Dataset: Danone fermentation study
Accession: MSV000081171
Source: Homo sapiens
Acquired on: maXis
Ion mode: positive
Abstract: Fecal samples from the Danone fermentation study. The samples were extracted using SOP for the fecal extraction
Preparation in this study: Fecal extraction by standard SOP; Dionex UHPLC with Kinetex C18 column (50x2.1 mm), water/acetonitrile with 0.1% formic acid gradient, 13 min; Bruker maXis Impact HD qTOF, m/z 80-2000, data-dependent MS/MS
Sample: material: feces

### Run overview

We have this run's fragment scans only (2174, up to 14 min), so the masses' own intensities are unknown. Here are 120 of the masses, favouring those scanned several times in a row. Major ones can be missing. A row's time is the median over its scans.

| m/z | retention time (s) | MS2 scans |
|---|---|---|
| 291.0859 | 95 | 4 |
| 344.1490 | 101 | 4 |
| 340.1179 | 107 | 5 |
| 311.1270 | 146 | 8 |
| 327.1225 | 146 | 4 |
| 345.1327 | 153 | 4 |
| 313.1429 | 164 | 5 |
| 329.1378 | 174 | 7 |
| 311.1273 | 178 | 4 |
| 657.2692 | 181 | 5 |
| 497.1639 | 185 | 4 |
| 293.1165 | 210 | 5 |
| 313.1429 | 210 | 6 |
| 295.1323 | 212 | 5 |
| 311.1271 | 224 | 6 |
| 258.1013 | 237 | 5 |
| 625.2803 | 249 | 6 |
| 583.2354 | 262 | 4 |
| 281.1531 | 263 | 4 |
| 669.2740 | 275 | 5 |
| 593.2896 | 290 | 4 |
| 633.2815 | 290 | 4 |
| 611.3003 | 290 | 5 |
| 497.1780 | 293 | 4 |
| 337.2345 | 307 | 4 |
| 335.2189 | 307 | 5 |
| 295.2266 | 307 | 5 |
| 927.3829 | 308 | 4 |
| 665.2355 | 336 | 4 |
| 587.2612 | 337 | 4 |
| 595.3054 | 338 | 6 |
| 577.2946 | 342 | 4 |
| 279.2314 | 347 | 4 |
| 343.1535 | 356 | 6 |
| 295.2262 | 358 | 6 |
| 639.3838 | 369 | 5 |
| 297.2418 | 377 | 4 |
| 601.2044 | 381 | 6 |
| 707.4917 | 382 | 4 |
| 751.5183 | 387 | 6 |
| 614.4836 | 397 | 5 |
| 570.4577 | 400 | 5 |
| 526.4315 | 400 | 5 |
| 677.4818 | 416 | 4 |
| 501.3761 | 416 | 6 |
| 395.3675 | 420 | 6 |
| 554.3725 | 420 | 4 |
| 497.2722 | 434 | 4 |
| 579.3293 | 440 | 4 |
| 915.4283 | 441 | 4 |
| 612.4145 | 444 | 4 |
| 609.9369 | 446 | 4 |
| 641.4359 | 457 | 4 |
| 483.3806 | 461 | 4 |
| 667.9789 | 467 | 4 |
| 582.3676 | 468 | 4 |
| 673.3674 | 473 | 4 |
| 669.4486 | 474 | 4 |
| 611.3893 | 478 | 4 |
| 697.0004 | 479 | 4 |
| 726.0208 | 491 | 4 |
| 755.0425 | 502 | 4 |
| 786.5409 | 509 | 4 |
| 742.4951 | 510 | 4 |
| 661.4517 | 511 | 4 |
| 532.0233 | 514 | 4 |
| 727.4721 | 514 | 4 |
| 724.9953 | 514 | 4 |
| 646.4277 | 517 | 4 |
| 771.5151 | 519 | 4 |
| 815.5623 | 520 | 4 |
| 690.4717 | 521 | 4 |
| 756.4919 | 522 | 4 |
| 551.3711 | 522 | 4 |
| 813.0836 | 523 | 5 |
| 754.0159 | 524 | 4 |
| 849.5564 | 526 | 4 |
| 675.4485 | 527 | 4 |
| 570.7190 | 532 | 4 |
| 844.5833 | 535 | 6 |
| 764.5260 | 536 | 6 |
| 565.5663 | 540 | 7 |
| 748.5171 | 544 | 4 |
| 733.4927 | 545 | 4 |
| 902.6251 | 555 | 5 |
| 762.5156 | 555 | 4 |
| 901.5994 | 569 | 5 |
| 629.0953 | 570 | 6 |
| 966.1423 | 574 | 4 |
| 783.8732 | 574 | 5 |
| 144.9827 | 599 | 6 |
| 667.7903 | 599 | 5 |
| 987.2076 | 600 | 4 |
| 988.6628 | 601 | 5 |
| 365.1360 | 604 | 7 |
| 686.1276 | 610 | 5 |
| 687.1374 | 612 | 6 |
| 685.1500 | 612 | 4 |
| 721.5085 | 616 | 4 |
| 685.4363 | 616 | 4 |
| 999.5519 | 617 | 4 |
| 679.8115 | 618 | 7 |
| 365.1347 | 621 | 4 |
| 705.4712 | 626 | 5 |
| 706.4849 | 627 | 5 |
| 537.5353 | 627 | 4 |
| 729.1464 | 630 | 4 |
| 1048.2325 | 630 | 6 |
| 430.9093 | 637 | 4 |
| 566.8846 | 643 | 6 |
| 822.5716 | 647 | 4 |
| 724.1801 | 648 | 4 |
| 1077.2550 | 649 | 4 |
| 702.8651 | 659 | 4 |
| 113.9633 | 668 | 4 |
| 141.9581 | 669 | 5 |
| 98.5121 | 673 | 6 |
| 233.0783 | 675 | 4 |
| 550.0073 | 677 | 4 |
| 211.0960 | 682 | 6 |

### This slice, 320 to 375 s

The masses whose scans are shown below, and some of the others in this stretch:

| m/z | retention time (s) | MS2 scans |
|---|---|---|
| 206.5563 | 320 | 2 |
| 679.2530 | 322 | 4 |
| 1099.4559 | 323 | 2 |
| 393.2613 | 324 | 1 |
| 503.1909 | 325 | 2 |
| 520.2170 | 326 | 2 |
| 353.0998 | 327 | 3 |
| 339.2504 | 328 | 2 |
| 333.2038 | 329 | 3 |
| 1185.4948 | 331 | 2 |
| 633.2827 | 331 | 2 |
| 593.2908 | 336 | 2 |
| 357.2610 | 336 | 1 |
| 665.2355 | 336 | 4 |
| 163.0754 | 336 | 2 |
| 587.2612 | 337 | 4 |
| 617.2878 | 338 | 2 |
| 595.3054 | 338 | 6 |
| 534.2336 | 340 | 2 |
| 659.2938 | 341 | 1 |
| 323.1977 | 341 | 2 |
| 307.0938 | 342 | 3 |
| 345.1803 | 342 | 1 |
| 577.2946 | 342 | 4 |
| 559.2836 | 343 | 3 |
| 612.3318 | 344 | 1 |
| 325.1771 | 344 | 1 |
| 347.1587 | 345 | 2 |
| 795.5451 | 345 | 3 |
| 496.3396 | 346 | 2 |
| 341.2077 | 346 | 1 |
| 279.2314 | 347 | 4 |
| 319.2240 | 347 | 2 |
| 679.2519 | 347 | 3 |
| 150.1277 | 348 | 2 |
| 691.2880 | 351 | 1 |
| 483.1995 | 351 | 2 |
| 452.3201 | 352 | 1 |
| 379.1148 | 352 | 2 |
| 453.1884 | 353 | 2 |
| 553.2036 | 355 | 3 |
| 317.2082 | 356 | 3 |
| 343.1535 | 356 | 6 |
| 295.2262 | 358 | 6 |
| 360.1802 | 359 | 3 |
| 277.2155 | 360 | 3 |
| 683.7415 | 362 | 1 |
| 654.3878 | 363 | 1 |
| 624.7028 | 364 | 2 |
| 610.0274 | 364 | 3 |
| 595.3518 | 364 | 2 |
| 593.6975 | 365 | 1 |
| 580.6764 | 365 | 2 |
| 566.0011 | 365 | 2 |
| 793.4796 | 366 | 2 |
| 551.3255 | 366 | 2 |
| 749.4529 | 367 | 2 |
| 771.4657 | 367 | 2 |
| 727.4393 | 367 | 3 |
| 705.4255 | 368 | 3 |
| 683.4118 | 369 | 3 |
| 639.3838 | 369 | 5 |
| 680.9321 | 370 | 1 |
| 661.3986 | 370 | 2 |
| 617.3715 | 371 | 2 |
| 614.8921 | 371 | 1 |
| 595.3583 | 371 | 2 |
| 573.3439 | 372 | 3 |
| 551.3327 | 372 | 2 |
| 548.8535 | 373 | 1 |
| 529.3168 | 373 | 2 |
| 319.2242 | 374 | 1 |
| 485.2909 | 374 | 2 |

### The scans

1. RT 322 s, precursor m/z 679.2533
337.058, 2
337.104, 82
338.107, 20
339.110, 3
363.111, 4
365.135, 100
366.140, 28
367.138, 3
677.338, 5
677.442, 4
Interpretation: Candidate ion formulas, none certain: C26H44N2NaO17+ 0.13. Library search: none.

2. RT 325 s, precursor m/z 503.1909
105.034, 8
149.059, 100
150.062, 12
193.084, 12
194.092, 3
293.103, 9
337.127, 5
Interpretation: Assigned product ions: 337.127 C17H21O7+, 293.103 C15H17O6+, 149.059 C9H9O2+, 105.034 C7H5O+. Ion C26H31O10+, likely [M+H]+ of C26H30O10; structure open. (p = 0.99).
Ranked candidates for C26H30O10 [M+H]+:
- O=C(CCC(=O)OCCOCCOC(=O)c1ccccc1)OCCOCCOC(=O)c1ccccc1 (in silico), p=0.22
- not listed, p=0.78

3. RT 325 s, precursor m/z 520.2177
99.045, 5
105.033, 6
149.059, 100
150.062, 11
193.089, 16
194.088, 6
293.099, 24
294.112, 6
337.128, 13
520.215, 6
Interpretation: Elutes with scan 2, and the two masses fit one molecule, C26H30O10, as [M+H]+ there and [M+NH4]+ here. That would make the ion C26H34NO10+.

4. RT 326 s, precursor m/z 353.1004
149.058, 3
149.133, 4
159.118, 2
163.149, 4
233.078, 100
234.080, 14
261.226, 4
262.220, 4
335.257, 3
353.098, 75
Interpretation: Tentative composition C18H18NaO6+. (p = 0.59).
Ranked candidates for C18H18O6 [M+Na]+:
- O=C(OCCOCCOC(=O)c1ccccc1O)c1ccccc1 (in silico), p=0.13
- not listed, p=0.87

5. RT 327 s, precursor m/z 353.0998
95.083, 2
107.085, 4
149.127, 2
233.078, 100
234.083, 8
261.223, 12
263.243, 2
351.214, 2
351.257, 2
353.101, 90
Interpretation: Ion C18H18NaO6+, likely [M+Na]+ of C18H18O6; structure open. A better scan would help confirm this. (p = 0.91).
Ranked candidates for C18H18O6 [M+Na]+:
- 4-(2-hydroxybenzoyl)oxybutyl 2-hydroxybenzoate, O=C(OCCCCOC(=O)c1ccccc1O)c1ccccc1O (in silico), p=0.14
- 3-(2-hydroxybenzoyl)oxybutyl 2-hydroxybenzoate, CC(CCOC(=O)c1ccccc1O)OC(=O)c1ccccc1O, p=0.05
- not listed, p=0.81

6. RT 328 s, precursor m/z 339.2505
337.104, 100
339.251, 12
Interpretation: Tentative composition C18H36NaO4+. A better scan would help confirm this. Much of the strong signal is not assigned to this ion.

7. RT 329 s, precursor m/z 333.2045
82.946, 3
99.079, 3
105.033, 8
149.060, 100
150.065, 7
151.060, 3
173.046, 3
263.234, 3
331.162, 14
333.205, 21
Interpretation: Ion C20H29O4+, likely [M+H]+ of C20H28O4; structure open. A better scan would help confirm this. (p = 0.73)

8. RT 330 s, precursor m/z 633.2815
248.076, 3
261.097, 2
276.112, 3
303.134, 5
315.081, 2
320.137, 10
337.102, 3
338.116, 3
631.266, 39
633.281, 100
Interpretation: Candidate ion formulas, none certain: C35H41N2O9+ 0.12. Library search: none.

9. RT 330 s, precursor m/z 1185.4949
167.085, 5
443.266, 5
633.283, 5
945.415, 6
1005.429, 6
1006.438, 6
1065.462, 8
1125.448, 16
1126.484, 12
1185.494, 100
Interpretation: Neutral losses: C6H12O6 to 1005.429. Formula: undetermined. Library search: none.

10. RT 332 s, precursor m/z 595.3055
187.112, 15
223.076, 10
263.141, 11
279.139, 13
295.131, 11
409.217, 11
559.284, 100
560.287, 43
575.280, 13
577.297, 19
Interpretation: Neutral losses: 2 H2O to 559.284. Ion C38H43O6+, likely [M+H]+ of C38H42O6; structure open. (p = 0.75)

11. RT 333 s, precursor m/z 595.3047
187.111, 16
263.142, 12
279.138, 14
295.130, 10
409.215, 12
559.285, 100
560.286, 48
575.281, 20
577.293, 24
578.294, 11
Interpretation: Neutral losses: H2O to 577.293, 2 H2O to 559.285. Peaks explained: 577.293 C38H41O5+, 559.285 C38H39O4+, 187.111 C13H15O+. Ion C38H43O6+, likely [M+H]+ of C38H42O6; structure open. (p = 0.76)

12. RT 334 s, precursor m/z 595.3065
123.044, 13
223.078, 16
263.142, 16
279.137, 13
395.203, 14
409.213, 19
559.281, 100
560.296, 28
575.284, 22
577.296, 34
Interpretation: Neutral losses: H2O to 577.296. Ion C38H43O6+, likely [M+H]+ of C38H42O6; structure open. A better scan would help confirm this. (p = 0.72)

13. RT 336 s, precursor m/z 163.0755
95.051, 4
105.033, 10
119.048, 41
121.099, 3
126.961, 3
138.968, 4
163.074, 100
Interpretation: Composition C10H11O2+; not identified further. A better scan would help confirm this.

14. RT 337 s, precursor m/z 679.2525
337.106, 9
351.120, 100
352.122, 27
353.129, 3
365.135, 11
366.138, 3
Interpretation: Assigned ions: 365.135 C20H22NaO5+, 351.120 C19H20NaO5+. Tentative composition C38H40NaO10+. (p = 0.60)

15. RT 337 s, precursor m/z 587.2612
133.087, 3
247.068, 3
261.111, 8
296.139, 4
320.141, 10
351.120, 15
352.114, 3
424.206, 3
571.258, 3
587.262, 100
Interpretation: Small ions: 133.087 C6H13O3+. Formula: undetermined. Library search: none.

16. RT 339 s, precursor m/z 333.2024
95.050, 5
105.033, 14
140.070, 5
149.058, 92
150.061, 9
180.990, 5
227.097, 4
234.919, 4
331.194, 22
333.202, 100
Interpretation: Tentative composition C18H30NaO4+. This ion alone may not settle the call.

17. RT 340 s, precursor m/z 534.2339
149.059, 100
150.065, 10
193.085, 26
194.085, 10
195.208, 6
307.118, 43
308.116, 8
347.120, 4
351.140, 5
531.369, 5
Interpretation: Tentative composition C27H36NO10+. This ion alone may not settle the call. (p = 0.84)

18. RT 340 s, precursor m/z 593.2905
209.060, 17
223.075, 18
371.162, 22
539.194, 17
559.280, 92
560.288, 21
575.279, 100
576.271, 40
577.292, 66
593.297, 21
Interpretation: Assigned ions: 575.279 C29H33F2N10O+, 560.288 C29H35FN9O2+. Level 4: C29H34F2N10O2 | [M+H]+.

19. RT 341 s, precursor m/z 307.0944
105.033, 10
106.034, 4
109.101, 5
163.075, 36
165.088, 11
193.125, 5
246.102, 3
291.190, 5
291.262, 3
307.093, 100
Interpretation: Assigned ions: 163.075 C10H11O2+, 105.033 C7H5O+. Tentative composition C17H16NaO4+. (p = 0.86).
Ranked candidates for C17H16O4 [M+Na]+:
- CC(COC(=O)c1ccccc1)OC(=O)c1ccccc1, p=0.25
- 3-benzoyloxypropyl benzoate, O=C(OCCCOC(=O)c1ccccc1)c1ccccc1, p=0.18
- not listed, p=0.57

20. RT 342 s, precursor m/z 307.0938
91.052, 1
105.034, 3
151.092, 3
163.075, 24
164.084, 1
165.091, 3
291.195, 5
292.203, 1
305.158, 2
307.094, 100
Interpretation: Peaks explained: 165.091 C10H13O2+, 163.075 C10H11O2+, 105.034 C7H5O+. Ion C17H16NaO4+, likely [M+Na]+ of C17H16O4; structure open. (p = 0.86).
Ranked candidates for C17H16O4 [M+Na]+:
- CC(COC(=O)c1ccccc1)OC(=O)c1ccccc1, p=0.36
- 3-benzoyloxypropyl benzoate, O=C(OCCCOC(=O)c1ccccc1)c1ccccc1, p=0.18
- not listed, p=0.46

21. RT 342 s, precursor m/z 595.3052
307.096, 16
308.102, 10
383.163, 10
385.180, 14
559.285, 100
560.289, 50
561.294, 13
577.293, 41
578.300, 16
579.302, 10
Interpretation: Neutral losses: H2O to 577.293, 2 H2O to 559.285. Ion C38H43O6+, likely [M+H]+ of C38H42O6; structure open. A better scan would help confirm this. (p = 0.72)

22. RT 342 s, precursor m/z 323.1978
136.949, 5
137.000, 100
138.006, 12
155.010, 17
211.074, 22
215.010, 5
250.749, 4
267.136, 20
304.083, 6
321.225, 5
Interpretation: Neutral losses: C4H8 to 267.136. Tentative composition C15H32O5P+. A better scan would help confirm this. (p = 0.69).
Ranked candidates for C15H31O5P [M+H]+:
- (1-dodecoxy-1-oxopropan-2-yl)phosphonic acid, CCCCCCCCCCCCOC(=O)C(C)P(=O)(O)O, p=0.16
- butyl 3-dibutoxyphosphorylpropanoate, CCCCOC(=O)CCP(=O)(OCCCC)OCCCC, p=0.04
- (3-dodecoxy-3-oxopropyl)phosphonic acid, CCCCCCCCCCCCOC(=O)CCP(=O)(O)O, p=0.03
- butyl 3-[bis[(2-methylpropan-2-yl)oxy]phosphoryl]propanoate, CCCCOC(=O)CCP(=O)(OC(C)(C)C)OC(C)(C)C, p=0.03
- not listed, p=0.74

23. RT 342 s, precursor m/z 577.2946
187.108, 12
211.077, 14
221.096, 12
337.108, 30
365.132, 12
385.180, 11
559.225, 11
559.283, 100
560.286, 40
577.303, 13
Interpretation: Appears at about the same time as scan 10, and the two masses fit one molecule, C38H42O6, as [M+H]+ there and [M+H-H2O]+ here. That would make the ion C38H41O5+.

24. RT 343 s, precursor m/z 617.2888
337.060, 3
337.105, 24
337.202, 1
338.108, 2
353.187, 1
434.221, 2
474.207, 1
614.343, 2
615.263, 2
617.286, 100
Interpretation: Elutes with scan 10, and together they fit one molecule, C38H42O6, as [M+H]+ there and [M+Na]+ here. The ion is then C38H42NaO6+.

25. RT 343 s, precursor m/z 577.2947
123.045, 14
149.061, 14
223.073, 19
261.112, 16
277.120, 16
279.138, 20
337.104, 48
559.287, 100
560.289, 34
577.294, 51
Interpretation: Appears at about the same time as scan 10, and together they fit one molecule, C38H42O6, as [M+H]+ there and [M+H-H2O]+ here. The ion is then C38H41O5+.

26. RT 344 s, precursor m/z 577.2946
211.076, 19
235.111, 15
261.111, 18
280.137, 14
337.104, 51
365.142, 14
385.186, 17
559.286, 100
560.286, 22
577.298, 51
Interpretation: Comes out with scan 10, and the two masses fit one molecule, C38H42O6, as [M+H]+ there and [M+H-H2O]+ here. So this ion is probably C38H41O5+.

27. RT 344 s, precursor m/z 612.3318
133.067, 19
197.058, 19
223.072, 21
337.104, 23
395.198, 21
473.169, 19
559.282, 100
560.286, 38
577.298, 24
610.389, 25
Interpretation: Tentative composition C38H46NO6+. This ion alone may not settle the call.

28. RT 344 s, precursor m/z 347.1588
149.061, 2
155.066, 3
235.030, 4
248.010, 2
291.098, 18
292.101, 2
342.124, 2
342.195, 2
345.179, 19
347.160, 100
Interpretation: Tentative composition C14H29NaO6P+. A better scan would help confirm this.

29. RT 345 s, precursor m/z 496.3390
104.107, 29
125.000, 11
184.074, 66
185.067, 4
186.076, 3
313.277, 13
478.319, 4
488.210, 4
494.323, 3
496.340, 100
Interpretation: Assigned product ions: 184.074 C5H15NO4P+, 125.000 C2H6O4P+, 104.107 C5H14NO+. [M+H]+ of LPC 16:0, C24H50NO7P (rule-based lipid annotation). Branching and the place of the chain on the backbone are not determined.

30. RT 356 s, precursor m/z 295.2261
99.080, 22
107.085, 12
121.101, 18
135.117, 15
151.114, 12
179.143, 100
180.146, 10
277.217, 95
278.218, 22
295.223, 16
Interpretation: Neutral losses: H2O (water) to 277.217. FA 18:3;O, C18H30O3, [M+H]+ (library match).

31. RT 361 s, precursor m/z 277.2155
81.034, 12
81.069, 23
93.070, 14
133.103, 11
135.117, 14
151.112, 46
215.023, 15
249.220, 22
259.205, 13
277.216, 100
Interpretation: Assigned ions: 249.220 C17H29O+, 151.112 C10H15O+, 135.117 C10H15+, 81.069 C6H9+. Composition C18H29O2+; not identified further. (p = 1.00)

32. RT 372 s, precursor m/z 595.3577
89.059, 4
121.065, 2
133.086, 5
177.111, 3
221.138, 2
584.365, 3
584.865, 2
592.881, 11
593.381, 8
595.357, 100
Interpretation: Small ions: 133.086 C6H13O3+, 121.065 C8H9O+, 89.059 C4H9O2+. Formula: undetermined. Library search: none.

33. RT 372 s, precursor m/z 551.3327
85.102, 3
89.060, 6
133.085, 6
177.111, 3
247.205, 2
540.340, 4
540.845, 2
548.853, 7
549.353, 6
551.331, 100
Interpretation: Small ions: 89.060 C4H9O2+, 85.102 C6H13+. Formula: undetermined. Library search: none.

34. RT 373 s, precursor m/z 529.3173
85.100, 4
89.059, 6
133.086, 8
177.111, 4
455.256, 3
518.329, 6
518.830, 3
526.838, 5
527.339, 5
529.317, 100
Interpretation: Tentative composition C31H45O7+. A better scan would help confirm this.

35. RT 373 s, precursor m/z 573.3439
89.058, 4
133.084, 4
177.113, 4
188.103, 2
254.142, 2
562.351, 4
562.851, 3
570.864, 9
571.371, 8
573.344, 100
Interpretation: Formula: undetermined. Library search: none.

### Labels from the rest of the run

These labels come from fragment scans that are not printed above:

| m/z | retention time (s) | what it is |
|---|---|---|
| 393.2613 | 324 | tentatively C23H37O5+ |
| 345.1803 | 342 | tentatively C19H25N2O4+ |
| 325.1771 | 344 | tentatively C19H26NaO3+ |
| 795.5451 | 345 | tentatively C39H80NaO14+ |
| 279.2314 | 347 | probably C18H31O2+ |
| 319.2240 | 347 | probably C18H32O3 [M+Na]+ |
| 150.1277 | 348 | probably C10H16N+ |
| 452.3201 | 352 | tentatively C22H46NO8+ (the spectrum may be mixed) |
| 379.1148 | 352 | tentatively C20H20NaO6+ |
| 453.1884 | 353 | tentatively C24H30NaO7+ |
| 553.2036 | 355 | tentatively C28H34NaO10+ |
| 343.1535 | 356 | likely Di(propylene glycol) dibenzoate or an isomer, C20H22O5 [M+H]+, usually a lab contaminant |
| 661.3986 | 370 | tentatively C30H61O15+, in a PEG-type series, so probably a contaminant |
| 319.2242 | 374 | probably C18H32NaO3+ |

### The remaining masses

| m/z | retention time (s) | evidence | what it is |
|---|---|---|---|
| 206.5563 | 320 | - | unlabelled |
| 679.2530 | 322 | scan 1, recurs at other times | unlabelled (perhaps background, or a peak's tail) |
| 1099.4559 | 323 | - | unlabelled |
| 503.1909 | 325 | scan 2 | probably C26H30O10 [M+H]+ |
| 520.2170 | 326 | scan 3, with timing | probably [M+NH4]+ of the molecule that gives 503.1909 (C26H30O10) |
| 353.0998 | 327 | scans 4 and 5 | probably C18H18O6 [M+Na]+ |
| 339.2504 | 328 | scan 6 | tentatively C18H36NaO4+ (the spectrum may be mixed) |
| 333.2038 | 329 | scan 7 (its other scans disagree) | probably C20H28O4 [M+H]+ |
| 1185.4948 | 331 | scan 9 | unlabelled |
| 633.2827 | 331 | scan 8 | unlabelled |
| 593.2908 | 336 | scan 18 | probably C29H34F2N10O2 [M+H]+ |
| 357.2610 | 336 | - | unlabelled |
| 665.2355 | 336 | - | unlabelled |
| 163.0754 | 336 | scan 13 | probably C10H11O2+ |
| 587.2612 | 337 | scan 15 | unlabelled |
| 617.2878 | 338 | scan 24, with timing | probably [M+Na]+ of the molecule that gives 595.3054 (C38H42O6) |
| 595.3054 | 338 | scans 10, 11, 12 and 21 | probably C38H42O6 [M+H]+ |
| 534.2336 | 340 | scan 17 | tentatively C27H36NO10+ |
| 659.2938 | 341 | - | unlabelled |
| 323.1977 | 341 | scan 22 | tentatively C15H32O5P+ |
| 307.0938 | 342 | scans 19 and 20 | probably C17H16O4 [M+Na]+ |
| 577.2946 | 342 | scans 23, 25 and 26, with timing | probably [M+H-H2O]+ of the molecule that gives 595.3054 (C38H42O6) |
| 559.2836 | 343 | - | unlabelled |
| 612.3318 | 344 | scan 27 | tentatively C38H46NO6+ |
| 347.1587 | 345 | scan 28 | tentatively C14H29NaO6P+ |
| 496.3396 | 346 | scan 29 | LPC 16:0, C24H50NO7P [M+H]+ |
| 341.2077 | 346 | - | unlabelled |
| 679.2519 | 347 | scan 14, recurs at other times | tentatively C38H40NaO10+ (perhaps background, or a peak's tail) |
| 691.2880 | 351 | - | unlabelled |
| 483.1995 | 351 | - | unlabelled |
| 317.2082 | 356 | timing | probably [M+Na]+ of the molecule that gives 295.2262 (putatively FA 18:3;O) |
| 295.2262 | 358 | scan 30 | putatively FA 18:3;O, C18H30O3 [M+H]+ |
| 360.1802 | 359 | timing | probably [M+NH4]+ of the molecule that gives 343.1535 (likely Di(propylene glycol) dibenzoate or an isomer), usually a lab contaminant |
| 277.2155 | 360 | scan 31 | C18H29O2+ |
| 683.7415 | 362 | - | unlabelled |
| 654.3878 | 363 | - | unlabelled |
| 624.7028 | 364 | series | probably an ethoxylated polymer, one of a series with steps of C2H4O |
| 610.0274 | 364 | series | probably an ethoxylated polymer, one of a series with steps of C2H4O |
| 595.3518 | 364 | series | probably an ethoxylated polymer, one of a series with steps of C2H4O |
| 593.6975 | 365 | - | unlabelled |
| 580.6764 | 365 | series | probably an ethoxylated polymer, one of a series with steps of C2H4O |
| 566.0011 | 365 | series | probably an ethoxylated polymer, one of a series with steps of C2H4O |
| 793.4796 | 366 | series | probably an ethoxylated polymer, one of a series with steps of C2H4O |
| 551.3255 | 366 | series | probably an ethoxylated polymer, one of a series with steps of C2H4O |
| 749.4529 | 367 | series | probably an ethoxylated polymer, one of a series with steps of C2H4O |
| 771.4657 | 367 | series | probably an ethoxylated polymer, one of a series with steps of C2H4O |
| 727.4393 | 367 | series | probably an ethoxylated polymer, one of a series with steps of C2H4O |
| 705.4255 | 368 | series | probably an ethoxylated polymer, one of a series with steps of C2H4O |
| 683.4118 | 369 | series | probably an ethoxylated polymer, one of a series with steps of C2H4O |
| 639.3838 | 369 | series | probably an ethoxylated polymer, one of a series with steps of C2H4O |
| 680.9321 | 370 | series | probably an ethoxylated polymer, one of a series with steps of C2H4O |
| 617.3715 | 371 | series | probably an ethoxylated polymer, one of a series with steps of C2H4O |
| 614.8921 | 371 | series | probably an ethoxylated polymer, one of a series with steps of C2H4O |
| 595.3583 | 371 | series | probably an ethoxylated polymer, one of a series with steps of C2H4O |
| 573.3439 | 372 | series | probably an ethoxylated polymer, one of a series with steps of C2H4O |
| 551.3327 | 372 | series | probably an ethoxylated polymer, one of a series with steps of C2H4O |
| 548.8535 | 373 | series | probably an ethoxylated polymer, one of a series with steps of C2H4O |
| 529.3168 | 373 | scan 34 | tentatively C31H45O7+, in a PEG-type series, so probably a contaminant |
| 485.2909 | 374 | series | probably an ethoxylated polymer, one of a series with steps of C2H4O |

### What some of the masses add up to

- At 325 s, 2 masses probably come from one molecule, C26H30O10: 503.1909 [M+H]+ and 520.2170 [M+NH4]+.
- At 338 s, 3 masses probably come from one molecule, C38H42O6: 595.3054 [M+H]+, 617.2878 [M+Na]+ and 577.2946 [M+H-H2O]+.
- At 356 s, 2 masses probably come from one molecule, likely Di(propylene glycol) dibenzoate or an isomer (C20H22O5), usually a lab contaminant: 343.1535 [M+H]+ and 360.1802 [M+NH4]+.
- At 358 s, 2 masses probably come from one molecule, putatively FA 18:3;O (C18H30O3): 295.2262 [M+H]+ and 317.2082 [M+Na]+.